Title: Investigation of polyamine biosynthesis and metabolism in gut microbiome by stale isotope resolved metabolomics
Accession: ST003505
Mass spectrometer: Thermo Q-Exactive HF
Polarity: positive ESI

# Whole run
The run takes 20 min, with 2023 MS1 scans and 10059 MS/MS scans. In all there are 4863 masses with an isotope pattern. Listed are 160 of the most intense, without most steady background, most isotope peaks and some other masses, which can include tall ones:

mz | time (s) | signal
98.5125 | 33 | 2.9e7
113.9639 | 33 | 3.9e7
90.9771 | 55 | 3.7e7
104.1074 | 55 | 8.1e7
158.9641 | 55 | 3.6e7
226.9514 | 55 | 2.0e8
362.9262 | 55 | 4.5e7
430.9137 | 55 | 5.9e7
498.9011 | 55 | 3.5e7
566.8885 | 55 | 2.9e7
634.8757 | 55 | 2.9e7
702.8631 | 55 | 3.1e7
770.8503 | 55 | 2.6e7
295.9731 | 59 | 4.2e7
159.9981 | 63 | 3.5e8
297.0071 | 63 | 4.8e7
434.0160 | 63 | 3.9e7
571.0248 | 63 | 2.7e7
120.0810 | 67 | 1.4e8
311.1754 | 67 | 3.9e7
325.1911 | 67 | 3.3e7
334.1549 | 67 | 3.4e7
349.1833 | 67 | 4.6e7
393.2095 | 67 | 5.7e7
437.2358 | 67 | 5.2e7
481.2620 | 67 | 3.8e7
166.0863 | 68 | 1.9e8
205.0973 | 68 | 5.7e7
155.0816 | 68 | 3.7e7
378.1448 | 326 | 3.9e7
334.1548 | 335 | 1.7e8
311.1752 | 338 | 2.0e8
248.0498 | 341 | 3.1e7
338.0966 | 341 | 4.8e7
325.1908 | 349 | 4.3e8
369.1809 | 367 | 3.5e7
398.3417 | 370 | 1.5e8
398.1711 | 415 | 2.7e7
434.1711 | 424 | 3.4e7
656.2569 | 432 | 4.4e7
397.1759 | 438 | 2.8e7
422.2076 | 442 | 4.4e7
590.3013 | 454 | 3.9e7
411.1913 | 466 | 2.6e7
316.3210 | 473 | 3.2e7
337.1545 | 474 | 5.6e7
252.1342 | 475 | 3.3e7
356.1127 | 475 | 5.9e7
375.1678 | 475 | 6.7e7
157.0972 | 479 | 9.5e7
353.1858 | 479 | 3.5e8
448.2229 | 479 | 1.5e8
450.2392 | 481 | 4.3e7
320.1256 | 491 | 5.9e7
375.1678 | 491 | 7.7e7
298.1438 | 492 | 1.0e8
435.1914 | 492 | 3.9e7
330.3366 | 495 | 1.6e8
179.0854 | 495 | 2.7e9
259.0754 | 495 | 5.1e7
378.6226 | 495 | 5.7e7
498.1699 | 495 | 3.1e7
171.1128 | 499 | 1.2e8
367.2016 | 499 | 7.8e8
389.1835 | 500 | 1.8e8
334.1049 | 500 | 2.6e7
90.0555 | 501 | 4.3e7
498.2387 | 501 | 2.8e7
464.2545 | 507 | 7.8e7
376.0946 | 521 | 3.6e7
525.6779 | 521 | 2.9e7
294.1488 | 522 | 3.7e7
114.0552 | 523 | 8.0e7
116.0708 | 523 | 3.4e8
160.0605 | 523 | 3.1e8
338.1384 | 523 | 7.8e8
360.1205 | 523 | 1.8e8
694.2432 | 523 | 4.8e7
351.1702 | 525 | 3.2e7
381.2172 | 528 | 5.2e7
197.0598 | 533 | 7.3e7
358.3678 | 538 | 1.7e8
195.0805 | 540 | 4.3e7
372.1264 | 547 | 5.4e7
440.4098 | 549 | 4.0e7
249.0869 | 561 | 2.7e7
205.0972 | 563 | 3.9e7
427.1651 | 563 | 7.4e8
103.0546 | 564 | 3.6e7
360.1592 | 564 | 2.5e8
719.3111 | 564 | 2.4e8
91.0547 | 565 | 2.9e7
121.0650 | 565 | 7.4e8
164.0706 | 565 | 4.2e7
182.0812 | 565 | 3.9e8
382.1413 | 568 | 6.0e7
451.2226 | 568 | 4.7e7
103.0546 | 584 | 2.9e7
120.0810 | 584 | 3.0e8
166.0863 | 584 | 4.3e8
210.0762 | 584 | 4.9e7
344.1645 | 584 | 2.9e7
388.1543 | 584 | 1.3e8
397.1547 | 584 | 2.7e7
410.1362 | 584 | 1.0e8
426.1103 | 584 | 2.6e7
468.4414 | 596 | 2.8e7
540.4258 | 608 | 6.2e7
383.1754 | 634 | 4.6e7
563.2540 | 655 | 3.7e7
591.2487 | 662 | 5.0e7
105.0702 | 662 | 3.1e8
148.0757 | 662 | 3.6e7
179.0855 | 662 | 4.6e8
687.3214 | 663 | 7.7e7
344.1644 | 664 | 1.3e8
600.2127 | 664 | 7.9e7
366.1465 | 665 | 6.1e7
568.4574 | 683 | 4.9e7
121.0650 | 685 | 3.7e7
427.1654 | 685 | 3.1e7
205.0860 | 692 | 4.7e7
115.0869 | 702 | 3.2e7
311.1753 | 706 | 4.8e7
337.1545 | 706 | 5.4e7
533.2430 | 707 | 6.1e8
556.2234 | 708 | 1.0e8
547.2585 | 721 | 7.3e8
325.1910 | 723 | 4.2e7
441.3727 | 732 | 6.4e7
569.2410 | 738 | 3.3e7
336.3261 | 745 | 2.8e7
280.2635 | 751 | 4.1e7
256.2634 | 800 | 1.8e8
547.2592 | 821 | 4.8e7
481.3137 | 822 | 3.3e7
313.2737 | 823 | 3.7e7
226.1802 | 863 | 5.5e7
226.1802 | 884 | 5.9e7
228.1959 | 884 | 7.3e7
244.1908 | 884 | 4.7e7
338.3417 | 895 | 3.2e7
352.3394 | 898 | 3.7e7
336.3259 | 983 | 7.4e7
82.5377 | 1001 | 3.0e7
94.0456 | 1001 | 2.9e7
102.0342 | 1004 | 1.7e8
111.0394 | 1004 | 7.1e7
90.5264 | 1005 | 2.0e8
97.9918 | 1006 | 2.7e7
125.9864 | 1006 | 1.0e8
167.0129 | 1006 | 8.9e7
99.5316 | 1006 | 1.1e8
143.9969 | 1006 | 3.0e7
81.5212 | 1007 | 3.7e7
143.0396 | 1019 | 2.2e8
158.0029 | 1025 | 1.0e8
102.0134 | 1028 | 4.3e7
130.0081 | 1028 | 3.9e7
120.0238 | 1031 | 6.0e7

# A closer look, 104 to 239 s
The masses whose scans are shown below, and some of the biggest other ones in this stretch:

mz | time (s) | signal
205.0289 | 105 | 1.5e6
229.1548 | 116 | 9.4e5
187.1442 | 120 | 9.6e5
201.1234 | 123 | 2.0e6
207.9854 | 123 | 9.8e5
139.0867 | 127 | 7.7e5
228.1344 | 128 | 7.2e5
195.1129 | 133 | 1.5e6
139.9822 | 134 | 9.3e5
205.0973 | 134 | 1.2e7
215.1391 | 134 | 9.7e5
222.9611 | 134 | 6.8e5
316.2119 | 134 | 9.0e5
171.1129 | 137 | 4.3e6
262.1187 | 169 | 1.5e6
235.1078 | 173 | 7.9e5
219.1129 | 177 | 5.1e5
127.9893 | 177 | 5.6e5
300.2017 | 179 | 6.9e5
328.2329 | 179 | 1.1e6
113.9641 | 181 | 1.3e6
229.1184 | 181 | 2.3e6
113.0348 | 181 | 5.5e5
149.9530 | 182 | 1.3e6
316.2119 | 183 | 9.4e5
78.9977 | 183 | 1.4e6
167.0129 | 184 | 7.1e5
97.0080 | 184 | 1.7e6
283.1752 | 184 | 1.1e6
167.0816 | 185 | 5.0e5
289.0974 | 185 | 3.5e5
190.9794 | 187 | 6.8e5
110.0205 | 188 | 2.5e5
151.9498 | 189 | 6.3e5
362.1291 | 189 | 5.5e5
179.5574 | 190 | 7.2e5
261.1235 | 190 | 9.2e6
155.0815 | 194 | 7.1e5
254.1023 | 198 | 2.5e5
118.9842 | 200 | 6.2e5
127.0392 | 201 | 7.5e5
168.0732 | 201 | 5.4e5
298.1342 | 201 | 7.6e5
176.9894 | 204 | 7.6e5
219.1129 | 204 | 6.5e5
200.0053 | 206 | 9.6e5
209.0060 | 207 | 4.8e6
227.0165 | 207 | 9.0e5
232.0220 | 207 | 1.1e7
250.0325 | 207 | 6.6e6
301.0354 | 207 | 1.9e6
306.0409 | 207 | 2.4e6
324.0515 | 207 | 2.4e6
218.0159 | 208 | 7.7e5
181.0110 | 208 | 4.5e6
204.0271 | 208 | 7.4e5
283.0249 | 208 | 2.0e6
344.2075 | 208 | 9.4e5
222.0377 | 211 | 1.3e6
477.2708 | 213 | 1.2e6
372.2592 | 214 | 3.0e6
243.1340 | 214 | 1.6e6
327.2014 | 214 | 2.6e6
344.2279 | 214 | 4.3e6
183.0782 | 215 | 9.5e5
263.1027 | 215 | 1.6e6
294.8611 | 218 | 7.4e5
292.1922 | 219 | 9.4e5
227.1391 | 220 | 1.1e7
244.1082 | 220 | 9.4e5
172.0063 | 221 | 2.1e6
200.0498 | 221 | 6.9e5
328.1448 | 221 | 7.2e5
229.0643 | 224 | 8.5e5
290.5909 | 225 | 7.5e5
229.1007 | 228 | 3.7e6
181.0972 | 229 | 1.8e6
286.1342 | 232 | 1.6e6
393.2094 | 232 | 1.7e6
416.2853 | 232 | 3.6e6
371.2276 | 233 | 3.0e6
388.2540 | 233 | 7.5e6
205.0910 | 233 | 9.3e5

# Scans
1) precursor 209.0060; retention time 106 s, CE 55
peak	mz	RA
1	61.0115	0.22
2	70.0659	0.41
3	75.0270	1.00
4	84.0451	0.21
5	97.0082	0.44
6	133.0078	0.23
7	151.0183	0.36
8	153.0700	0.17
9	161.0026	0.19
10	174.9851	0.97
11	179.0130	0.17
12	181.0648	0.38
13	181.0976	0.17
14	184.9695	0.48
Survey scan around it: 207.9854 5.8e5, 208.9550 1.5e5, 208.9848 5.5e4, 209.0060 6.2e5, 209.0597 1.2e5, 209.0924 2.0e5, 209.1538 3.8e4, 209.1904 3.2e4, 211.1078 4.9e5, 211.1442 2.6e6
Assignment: Neutral losses: CH4S to 161.0026.

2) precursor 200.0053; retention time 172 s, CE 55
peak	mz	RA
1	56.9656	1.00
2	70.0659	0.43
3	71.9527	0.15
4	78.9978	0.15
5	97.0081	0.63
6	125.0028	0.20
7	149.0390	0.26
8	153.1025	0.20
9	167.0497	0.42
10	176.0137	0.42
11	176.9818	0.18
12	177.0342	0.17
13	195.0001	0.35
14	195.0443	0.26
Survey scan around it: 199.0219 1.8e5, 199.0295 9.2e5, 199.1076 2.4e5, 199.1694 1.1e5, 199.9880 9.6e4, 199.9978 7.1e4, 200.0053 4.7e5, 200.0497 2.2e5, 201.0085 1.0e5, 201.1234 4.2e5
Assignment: No confident match or formula. The spectrum may be mixed.

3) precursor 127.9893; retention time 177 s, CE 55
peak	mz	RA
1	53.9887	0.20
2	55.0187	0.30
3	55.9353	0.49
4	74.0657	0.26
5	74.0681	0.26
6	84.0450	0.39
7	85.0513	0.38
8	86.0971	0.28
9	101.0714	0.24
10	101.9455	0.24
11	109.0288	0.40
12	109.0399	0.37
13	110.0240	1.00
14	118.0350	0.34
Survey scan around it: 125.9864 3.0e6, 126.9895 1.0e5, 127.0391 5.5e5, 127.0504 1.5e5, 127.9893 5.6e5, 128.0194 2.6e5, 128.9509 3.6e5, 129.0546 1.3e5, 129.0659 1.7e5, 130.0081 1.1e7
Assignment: Unknown. The spectrum may be mixed.

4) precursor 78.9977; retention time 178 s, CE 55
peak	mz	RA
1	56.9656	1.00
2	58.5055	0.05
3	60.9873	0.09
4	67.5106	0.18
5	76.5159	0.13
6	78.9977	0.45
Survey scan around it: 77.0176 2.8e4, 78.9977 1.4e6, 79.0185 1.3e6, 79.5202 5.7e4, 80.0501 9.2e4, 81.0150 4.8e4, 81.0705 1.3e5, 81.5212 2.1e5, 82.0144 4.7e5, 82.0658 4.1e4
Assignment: Likely inorganic or metal-containing ion. Estimated probability 0.80.

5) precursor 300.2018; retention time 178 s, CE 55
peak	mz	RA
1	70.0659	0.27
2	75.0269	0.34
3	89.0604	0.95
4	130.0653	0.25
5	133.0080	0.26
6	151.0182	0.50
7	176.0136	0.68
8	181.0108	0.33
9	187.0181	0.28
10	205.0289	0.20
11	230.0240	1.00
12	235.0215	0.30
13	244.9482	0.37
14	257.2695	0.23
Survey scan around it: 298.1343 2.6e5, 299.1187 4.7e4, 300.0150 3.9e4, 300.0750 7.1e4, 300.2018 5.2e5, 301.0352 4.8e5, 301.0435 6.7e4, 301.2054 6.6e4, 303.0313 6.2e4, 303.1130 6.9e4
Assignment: Fragments with one fitting formula: 89.0604 C4H9O2+.

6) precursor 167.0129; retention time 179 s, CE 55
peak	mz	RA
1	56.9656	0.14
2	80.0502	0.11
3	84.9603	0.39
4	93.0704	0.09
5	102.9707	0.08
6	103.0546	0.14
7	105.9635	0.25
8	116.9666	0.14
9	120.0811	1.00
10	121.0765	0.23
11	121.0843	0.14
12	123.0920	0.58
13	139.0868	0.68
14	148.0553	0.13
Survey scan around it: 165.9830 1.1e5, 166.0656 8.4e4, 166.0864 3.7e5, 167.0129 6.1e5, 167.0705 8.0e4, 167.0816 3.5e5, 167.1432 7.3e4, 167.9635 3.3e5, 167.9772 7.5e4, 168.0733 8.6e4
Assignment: Unassigned. The spectrum may be mixed.

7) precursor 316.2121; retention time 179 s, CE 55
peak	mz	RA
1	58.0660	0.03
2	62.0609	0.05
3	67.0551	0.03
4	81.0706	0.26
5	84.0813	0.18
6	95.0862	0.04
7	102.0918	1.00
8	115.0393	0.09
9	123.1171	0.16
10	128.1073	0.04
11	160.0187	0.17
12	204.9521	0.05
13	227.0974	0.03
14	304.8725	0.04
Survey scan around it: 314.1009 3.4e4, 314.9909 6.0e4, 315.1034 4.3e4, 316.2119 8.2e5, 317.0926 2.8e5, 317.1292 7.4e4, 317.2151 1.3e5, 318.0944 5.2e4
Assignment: C16H30NO5+; most likely C16H29NO5 as [M+H]+. No structure assigned. Estimated probability 0.83.
Assigned peaks:
  128.1073: C7H14NO+
  123.1171: C9H15+
  115.0393: C5H7O3+
  102.0918: C5H12NO+
  95.0862: C7H11+
  84.0813: C5H10N+
  81.0706: C6H9+
  62.0609: C2H8NO+

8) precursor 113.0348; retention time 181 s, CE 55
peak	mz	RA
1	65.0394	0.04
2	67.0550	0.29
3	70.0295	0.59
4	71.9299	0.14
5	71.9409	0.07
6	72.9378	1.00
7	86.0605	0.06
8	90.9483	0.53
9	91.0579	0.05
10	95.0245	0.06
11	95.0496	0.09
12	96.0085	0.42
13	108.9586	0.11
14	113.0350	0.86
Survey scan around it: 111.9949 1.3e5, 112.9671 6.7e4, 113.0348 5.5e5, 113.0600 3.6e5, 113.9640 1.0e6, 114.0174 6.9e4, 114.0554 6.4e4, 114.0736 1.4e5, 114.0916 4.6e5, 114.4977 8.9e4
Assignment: Ion formula C4H5N2O2+; adduct and structure open. The spectrum may be mixed.

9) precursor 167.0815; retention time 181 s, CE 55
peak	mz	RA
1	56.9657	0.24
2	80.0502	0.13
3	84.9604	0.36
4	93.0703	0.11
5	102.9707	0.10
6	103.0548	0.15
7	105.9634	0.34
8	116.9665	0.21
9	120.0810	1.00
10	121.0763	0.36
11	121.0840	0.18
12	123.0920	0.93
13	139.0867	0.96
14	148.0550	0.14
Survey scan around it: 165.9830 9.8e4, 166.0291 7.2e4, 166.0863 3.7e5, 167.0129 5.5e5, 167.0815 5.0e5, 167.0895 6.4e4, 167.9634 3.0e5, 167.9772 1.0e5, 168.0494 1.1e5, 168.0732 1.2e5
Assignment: C8H11N2O2+; most likely C8H10N2O2 as [M+H]+. No structure assigned. The spectrum may be mixed.

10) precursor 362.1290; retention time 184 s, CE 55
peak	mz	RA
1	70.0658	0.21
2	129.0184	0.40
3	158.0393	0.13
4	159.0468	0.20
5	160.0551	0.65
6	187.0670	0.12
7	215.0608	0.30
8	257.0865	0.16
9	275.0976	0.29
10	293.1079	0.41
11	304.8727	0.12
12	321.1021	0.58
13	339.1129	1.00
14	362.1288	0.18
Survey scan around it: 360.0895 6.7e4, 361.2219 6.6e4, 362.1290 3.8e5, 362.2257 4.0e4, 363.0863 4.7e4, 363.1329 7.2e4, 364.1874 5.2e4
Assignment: Fragments with one fitting formula: 70.0658 C4H8N+.

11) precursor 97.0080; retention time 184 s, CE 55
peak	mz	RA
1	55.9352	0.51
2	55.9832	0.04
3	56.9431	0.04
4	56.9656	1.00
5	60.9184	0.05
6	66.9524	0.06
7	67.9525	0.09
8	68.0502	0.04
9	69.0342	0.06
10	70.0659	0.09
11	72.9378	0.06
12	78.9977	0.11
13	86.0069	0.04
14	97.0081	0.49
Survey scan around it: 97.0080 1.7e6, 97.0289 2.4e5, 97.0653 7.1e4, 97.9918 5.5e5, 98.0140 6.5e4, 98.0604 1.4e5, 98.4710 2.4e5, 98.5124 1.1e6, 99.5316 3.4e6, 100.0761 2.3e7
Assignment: Likely inorganic or metal-containing ion. Estimated probability 0.80.

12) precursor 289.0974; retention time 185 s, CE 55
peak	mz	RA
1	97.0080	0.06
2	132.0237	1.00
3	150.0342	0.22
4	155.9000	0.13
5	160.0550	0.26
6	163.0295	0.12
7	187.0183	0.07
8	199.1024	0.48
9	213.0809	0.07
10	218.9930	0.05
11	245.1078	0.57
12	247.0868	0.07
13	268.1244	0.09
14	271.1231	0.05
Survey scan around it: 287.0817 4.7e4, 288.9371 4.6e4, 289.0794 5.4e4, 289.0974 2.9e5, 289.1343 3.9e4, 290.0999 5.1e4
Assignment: Neutral losses: CO2 to 245.1078, C5H7NO3 to 160.0550.

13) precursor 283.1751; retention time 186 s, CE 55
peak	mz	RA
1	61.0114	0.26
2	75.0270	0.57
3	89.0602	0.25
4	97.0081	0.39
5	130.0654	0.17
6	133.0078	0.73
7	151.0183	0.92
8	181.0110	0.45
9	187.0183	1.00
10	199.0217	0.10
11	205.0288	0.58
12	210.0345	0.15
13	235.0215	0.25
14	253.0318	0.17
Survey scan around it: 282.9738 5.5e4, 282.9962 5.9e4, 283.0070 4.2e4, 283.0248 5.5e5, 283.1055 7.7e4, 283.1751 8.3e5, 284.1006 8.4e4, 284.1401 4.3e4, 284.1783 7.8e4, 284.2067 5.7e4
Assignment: Fragments with one fitting formula: 89.0602 C4H9O2+.

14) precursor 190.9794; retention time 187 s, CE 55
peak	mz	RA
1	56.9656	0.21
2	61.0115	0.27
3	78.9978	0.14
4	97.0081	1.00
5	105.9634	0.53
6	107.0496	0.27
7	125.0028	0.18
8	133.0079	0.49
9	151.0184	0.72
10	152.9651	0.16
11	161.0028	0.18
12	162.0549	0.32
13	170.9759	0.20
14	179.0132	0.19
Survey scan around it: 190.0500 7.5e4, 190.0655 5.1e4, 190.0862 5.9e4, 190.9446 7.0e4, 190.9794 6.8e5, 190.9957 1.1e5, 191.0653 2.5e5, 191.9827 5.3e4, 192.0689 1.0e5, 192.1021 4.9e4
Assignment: Likely inorganic or metal-containing ion. This scan alone may not settle the call. Estimated probability 0.78.

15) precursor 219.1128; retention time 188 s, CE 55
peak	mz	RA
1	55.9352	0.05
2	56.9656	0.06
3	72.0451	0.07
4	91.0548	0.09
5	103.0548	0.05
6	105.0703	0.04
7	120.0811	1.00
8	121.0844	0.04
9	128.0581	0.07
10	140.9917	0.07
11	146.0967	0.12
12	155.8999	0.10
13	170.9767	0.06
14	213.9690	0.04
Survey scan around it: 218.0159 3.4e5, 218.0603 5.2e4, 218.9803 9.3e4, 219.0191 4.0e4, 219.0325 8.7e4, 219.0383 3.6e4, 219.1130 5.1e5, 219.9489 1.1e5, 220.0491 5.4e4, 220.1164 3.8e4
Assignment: C12H15N2O2+; most likely C12H14N2O2 as [M+H]+. No structure assigned. Estimated probability 0.94.
Assigned peaks:
  146.0967: C10H12N+ (loss of C2H3NO2)
  120.0811: C8H10N+ (loss of C4H5NO2)
  105.0703: C8H9+
  103.0548: C8H7+
  91.0548: C7H7+
  72.0451: C3H6NO+
Candidates for C12H14N2O2 [M+H]+, with the chance of each:
  Cyclo(L-Phe-Ala), CC1NC(=O)C(Cc2ccccc2)NC1=O, p=45%
  something else, p=55%

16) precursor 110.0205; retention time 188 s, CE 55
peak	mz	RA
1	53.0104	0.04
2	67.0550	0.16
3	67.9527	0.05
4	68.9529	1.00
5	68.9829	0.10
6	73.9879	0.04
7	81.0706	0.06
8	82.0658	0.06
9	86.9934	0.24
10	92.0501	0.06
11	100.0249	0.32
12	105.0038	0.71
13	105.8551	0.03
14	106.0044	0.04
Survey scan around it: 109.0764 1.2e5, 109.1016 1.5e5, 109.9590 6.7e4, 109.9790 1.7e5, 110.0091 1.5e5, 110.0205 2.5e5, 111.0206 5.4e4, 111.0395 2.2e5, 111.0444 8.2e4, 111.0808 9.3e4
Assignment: No annotation. The spectrum may be mixed.

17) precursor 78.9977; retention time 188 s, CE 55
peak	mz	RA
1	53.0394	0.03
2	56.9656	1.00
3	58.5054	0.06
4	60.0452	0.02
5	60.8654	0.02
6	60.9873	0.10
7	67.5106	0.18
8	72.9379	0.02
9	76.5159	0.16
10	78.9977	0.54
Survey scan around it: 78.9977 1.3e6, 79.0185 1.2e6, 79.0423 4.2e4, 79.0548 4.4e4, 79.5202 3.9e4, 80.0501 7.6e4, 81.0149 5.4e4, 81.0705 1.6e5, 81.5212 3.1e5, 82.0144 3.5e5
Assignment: Likely inorganic or metal-containing ion. Estimated probability 0.80.

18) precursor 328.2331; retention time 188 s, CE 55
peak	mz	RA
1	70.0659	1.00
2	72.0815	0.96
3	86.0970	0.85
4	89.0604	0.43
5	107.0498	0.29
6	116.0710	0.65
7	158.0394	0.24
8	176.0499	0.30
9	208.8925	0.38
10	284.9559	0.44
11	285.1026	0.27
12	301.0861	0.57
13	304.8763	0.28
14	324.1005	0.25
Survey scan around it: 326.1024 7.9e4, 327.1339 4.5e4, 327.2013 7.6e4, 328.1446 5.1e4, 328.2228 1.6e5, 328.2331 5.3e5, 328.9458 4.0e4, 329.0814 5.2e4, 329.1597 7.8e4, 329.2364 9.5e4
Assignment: Fragments with one fitting formula: 116.0710 C5H10NO2+, 107.0498 C7H7O+, 89.0604 C4H9O2+, 86.0970 C5H12N+, 72.0815 C4H10N+.

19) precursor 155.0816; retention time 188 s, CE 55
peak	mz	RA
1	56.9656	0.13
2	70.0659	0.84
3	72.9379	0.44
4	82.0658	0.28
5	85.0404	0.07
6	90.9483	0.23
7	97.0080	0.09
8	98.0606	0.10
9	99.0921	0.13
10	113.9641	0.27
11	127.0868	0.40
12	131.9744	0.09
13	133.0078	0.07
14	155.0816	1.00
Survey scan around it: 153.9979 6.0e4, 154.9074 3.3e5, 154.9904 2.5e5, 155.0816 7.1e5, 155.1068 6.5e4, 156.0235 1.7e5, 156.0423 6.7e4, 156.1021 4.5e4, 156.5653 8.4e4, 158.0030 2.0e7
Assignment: [M+H]+ of C7H10N2O2; a weak lead is Cyclo-prolylglycine, O=C1NCC(=O)N2CCCC12 or something close to it. Estimated probability 0.69. Class: Carboxylic acids and derivatives. The spectrum may be mixed.
Assigned peaks:
  155.0816: precursor
  127.0868: C6H11N2O+ (loss of CO)
  99.0921: C5H11N2+ (loss of C2O2)
  98.0606: C5H8NO+ (loss of C2H3NO)
  85.0404: C3H5N2O+ (loss of C4H6O)
  82.0658: C5H8N+ (loss of C2H3NO2)
  70.0659: C4H8N+ (loss of C3H3NO2)

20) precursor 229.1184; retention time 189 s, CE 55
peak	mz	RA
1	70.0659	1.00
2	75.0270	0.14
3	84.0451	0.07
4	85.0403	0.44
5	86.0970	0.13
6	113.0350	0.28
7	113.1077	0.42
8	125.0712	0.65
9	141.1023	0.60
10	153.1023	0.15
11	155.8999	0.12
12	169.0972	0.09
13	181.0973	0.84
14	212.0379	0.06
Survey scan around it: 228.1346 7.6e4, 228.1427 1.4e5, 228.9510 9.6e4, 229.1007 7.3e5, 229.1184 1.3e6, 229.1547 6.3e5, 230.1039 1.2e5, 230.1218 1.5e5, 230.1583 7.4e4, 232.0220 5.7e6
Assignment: C10H17N2O4+; most likely C10H16N2O4 as [M+H]+. No structure assigned. Estimated probability 0.97. Class: Carboxylic acids and derivatives.
Assigned peaks:
  181.0973: C9H13N2O2+ (loss of CH4O2)
  169.0972: C8H13N2O2+ (loss of C2H4O2)
  153.1023: C8H13N2O+ (loss of C2H4O3)
  141.1023: C7H13N2O+ (loss of C3H4O3)
  125.0712: C6H9N2O+
  113.1077: C6H13N2+
  113.0350: C4H5N2O2+
  86.0970: C5H12N+
  85.0403: C3H5N2O+
  84.0451: C4H6NO+
  70.0659: C4H8N+

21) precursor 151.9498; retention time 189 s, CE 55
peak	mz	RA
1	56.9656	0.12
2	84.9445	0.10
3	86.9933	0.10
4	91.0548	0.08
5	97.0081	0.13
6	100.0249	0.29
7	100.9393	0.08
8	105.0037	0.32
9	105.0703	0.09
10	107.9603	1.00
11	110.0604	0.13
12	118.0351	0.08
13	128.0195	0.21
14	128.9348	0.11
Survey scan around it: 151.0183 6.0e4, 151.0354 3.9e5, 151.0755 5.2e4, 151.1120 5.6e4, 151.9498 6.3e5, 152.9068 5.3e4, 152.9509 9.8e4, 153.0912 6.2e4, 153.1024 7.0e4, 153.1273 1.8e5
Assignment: Neutral losses: CO2 to 107.9603.

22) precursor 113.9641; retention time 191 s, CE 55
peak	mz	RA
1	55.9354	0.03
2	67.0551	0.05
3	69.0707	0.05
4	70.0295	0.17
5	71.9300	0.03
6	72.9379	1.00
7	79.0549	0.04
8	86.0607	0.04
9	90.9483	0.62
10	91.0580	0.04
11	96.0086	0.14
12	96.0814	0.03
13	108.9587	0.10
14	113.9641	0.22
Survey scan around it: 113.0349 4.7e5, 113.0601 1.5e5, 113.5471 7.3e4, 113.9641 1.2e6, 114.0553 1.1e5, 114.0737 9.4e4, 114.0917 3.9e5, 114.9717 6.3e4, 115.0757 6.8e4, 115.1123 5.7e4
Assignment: Probably not a sample metabolite as such: iron adduct ion, FeC2H4NO+. Estimated probability 0.97.

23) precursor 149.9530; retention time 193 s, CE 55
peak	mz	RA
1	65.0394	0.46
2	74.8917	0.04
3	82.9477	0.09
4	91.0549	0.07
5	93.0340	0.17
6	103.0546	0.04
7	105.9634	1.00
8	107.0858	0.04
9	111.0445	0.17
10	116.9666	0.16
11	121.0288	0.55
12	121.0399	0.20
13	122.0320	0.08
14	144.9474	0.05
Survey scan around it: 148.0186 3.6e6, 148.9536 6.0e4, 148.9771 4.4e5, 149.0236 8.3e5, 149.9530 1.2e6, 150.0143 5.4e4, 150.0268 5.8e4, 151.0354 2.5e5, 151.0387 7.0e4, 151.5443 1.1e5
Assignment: Neutral losses: CO2 to 105.9634.

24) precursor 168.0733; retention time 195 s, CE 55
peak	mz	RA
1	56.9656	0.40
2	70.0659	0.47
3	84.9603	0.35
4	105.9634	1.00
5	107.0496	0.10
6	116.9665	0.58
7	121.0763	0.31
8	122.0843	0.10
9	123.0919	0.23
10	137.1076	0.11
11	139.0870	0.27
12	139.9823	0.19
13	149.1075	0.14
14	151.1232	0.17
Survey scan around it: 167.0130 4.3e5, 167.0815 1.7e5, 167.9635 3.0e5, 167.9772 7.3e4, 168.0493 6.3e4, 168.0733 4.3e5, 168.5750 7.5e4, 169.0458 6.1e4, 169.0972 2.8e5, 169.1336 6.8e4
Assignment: Fragments with one fitting formula: 123.0919 C7H11N2+, 121.0763 C7H9N2+. The spectrum may be mixed.

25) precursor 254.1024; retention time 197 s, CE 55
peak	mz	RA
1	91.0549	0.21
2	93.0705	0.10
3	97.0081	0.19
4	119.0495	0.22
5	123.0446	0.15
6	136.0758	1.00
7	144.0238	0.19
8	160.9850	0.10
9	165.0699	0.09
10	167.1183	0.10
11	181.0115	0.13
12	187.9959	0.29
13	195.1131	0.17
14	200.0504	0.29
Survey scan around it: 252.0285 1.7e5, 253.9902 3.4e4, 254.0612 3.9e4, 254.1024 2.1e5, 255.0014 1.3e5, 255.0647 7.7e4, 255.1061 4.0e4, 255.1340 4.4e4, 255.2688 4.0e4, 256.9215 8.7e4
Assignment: Candidate ion formulas, none certain: C12H16NO5+ 0.58. Under C12H16NO5+: peaks explained: 136.0758 C8H10NO+, 123.0446 C7H7O2+, 119.0495 C8H7O+, 93.0705 C7H9+, 91.0549 C7H7+.

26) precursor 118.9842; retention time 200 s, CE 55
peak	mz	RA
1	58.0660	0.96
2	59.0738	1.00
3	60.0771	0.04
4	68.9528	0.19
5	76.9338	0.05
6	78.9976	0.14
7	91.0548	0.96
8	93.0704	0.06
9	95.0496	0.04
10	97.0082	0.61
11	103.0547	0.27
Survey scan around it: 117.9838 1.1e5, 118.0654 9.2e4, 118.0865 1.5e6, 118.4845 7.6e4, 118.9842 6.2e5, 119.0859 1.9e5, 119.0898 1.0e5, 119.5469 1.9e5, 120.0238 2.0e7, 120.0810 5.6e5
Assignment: No annotation.

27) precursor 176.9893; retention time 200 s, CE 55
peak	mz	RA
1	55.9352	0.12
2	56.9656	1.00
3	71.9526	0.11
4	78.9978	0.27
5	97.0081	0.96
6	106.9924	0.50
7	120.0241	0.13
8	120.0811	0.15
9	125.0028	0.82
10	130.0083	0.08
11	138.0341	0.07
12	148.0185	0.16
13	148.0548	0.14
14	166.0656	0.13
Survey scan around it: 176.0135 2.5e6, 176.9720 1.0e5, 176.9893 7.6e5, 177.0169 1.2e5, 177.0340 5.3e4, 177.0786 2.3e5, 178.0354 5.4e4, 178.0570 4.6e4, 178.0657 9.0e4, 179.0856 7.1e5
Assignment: Not annotated.

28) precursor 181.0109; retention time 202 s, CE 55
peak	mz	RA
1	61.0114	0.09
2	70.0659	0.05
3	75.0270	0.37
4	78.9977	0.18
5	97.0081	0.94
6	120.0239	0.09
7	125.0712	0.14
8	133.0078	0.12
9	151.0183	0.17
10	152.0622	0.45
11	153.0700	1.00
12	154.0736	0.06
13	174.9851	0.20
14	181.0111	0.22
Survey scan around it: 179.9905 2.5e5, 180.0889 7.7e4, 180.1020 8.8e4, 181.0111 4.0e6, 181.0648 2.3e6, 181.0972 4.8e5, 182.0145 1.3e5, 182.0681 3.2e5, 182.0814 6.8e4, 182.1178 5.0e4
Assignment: Neutral losses: CH4S to 133.0078.

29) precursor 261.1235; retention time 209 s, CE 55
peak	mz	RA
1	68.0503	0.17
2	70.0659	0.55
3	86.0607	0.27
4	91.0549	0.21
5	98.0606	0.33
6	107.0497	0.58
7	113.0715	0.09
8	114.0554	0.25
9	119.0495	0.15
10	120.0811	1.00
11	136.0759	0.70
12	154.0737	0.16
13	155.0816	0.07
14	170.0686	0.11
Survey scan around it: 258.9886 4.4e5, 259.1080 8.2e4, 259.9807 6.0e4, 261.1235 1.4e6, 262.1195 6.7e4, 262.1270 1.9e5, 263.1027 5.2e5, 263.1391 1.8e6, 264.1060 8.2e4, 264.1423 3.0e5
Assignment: [M+H]+ of C14H16N2O3: cyclo(tyrosyl-prolyl), O=C1NC(Cc2ccc(O)cc2)C(=O)N2CCCC12, or an isomer much like it. Estimated probability 0.96.
Assigned peaks:
  170.0686: C7H10N2O3+•
  155.0816: C7H11N2O2+
  154.0737: C7H10N2O2+•
  136.0759: C8H10NO+
  120.0811: C8H10N+
  119.0495: C8H7O+
  114.0554: C5H8NO2+
  113.0715: C5H9N2O+
  107.0497: C7H7O+
  98.0606: C5H8NO+
  91.0549: C7H7+
  86.0607: C4H8NO+
  70.0659: C4H8N+
  68.0503: C4H6N+

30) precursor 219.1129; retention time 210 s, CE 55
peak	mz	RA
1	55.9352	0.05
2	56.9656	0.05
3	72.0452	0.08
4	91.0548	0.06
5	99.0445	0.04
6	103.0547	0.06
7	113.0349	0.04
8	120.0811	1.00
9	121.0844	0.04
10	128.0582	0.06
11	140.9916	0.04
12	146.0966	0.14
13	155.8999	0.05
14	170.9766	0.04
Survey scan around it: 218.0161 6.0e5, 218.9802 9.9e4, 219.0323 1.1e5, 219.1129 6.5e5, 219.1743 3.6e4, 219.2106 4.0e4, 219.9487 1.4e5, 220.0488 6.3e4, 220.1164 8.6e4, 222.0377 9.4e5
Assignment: C12H15N2O2+; most likely C12H14N2O2 as [M+H]+. No structure assigned. Estimated probability 0.96. Class: Carboxylic acids and derivatives.
Assigned peaks:
  146.0966: C10H12N+ (loss of C2H3NO2)
  120.0811: C8H10N+ (loss of C4H5NO2)
  113.0349: C4H5N2O2+
  103.0547: C8H7+
  91.0548: C7H7+
  72.0452: C3H6NO+
Candidates for C12H14N2O2 [M+H]+, with the chance of each:
  Cyclo(L-Phe-Ala), CC1NC(=O)C(Cc2ccccc2)NC1=O, p=45%
  something else, p=55%

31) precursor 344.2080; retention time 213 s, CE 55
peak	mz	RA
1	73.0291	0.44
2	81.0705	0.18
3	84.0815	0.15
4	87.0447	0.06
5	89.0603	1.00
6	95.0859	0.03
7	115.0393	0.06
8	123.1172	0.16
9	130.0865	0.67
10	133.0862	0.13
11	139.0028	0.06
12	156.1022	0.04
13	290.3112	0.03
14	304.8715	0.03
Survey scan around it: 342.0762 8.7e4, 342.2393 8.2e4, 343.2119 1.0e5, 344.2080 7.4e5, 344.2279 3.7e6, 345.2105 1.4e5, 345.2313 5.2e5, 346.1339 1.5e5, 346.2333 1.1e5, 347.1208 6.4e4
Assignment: Ion formula C17H30NO6+; adduct and structure open. Estimated probability 0.97.
Assigned peaks:
  133.0862: C6H13O3+
  130.0865: C6H12NO2+
  123.1172: C9H15+
  115.0393: C5H7O3+
  89.0603: C4H9O2+
  87.0447: C4H7O2+
  84.0815: C5H10N+
  81.0705: C6H9+
  73.0291: C3H5O2+

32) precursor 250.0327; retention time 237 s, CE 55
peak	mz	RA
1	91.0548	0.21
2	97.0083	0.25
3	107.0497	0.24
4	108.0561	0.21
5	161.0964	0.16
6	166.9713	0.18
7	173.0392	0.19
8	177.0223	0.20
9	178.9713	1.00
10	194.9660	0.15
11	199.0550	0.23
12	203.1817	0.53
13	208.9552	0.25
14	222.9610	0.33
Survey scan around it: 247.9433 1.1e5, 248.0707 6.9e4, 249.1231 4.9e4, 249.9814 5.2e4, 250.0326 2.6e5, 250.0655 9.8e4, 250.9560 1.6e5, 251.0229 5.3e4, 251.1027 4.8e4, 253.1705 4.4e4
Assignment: No annotation.

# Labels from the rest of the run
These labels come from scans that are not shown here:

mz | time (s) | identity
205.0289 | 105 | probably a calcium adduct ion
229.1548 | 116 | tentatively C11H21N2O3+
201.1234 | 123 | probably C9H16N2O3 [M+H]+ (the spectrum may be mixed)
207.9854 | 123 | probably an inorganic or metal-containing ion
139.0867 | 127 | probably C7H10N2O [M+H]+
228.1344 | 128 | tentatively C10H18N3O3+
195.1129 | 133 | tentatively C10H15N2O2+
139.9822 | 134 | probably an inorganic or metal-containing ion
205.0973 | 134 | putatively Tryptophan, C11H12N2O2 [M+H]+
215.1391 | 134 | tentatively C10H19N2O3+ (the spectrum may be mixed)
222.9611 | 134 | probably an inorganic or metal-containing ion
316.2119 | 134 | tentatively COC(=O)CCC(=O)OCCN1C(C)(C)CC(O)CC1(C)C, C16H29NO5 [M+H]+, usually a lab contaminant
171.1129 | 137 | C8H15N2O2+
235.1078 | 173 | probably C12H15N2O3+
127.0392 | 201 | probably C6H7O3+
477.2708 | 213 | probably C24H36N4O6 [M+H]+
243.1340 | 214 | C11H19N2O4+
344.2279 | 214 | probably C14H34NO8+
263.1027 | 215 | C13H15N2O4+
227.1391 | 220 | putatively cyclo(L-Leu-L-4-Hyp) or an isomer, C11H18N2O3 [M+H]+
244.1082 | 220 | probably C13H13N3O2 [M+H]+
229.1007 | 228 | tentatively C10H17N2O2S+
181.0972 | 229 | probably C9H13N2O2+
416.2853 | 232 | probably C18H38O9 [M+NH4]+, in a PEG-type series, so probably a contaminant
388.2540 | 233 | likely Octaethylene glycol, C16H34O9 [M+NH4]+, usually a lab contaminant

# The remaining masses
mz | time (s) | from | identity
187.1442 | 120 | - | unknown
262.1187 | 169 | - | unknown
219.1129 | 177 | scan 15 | probably C12H14N2O2 [M+H]+
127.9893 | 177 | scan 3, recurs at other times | unknown (perhaps background, or a peak's tail)
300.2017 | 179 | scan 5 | unknown
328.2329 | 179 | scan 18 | unknown
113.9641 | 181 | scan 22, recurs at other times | probably an iron adduct ion (perhaps background, or a peak's tail)
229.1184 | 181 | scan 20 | probably C10H16N2O4 [M+H]+
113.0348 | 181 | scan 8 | probably C4H5N2O2+ (the spectrum may be mixed)
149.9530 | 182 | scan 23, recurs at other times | unknown (perhaps background, or a peak's tail)
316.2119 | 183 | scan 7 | probably C16H29NO5 [M+H]+
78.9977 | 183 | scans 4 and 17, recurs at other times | probably an inorganic or metal-containing ion (perhaps background, or a peak's tail)
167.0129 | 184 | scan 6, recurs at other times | unknown (perhaps background, or a peak's tail)
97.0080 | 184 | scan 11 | probably an inorganic or metal-containing ion
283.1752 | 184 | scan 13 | unknown
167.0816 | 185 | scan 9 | probably C8H10N2O2 [M+H]+ (the spectrum may be mixed)
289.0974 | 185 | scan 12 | unknown
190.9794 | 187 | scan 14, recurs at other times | probably an inorganic or metal-containing ion (perhaps background, or a peak's tail)
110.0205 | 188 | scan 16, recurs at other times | unknown (perhaps background, or a peak's tail)
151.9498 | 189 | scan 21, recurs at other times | unknown (perhaps background, or a peak's tail)
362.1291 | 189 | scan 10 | unknown
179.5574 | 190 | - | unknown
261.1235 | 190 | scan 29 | cyclo(tyrosyl-prolyl) or an isomer, C14H16N2O3 [M+H]+
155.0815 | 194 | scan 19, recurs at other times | tentatively Cyclo-prolylglycine or an isomer, C7H10N2O2 [M+H]+ (the spectrum may be mixed) (perhaps background, or a peak's tail)
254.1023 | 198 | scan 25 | unknown
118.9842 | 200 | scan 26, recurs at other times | unknown (perhaps background, or a peak's tail)
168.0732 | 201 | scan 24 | unknown
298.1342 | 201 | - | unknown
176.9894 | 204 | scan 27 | unknown
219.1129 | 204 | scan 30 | probably C12H14N2O2 [M+H]+
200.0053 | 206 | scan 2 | unknown
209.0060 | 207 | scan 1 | unknown
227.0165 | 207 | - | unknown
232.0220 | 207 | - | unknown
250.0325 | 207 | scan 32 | unknown
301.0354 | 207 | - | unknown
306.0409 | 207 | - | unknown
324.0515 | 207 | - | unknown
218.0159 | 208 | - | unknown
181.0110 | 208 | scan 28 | unknown
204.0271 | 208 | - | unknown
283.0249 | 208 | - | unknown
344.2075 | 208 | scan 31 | C17H30NO6+
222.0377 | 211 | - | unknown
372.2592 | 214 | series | probably a PEG-type polymer or detergent, one of a series 44.026 Da apart in neutral mass
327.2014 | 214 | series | probably a PEG-type polymer or detergent, one of a series 44.026 Da apart in neutral mass
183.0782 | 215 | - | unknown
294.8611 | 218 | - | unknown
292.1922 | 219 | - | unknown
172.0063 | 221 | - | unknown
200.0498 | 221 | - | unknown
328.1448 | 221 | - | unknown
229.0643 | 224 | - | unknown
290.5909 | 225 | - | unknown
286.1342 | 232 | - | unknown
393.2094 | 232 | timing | probably [M+Na]+ of the molecule that gives 388.2540 (likely Octaethylene glycol), usually a lab contaminant
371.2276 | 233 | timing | probably [M+H]+ of the molecule that gives 388.2540 (likely Octaethylene glycol), usually a lab contaminant
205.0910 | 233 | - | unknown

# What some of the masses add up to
- At 233 s, 3 masses probably come from one molecule, likely Octaethylene glycol (C16H34O9), usually a lab contaminant: 388.2540 [M+NH4]+, 371.2276 [M+H]+ and 393.2094 [M+Na]+.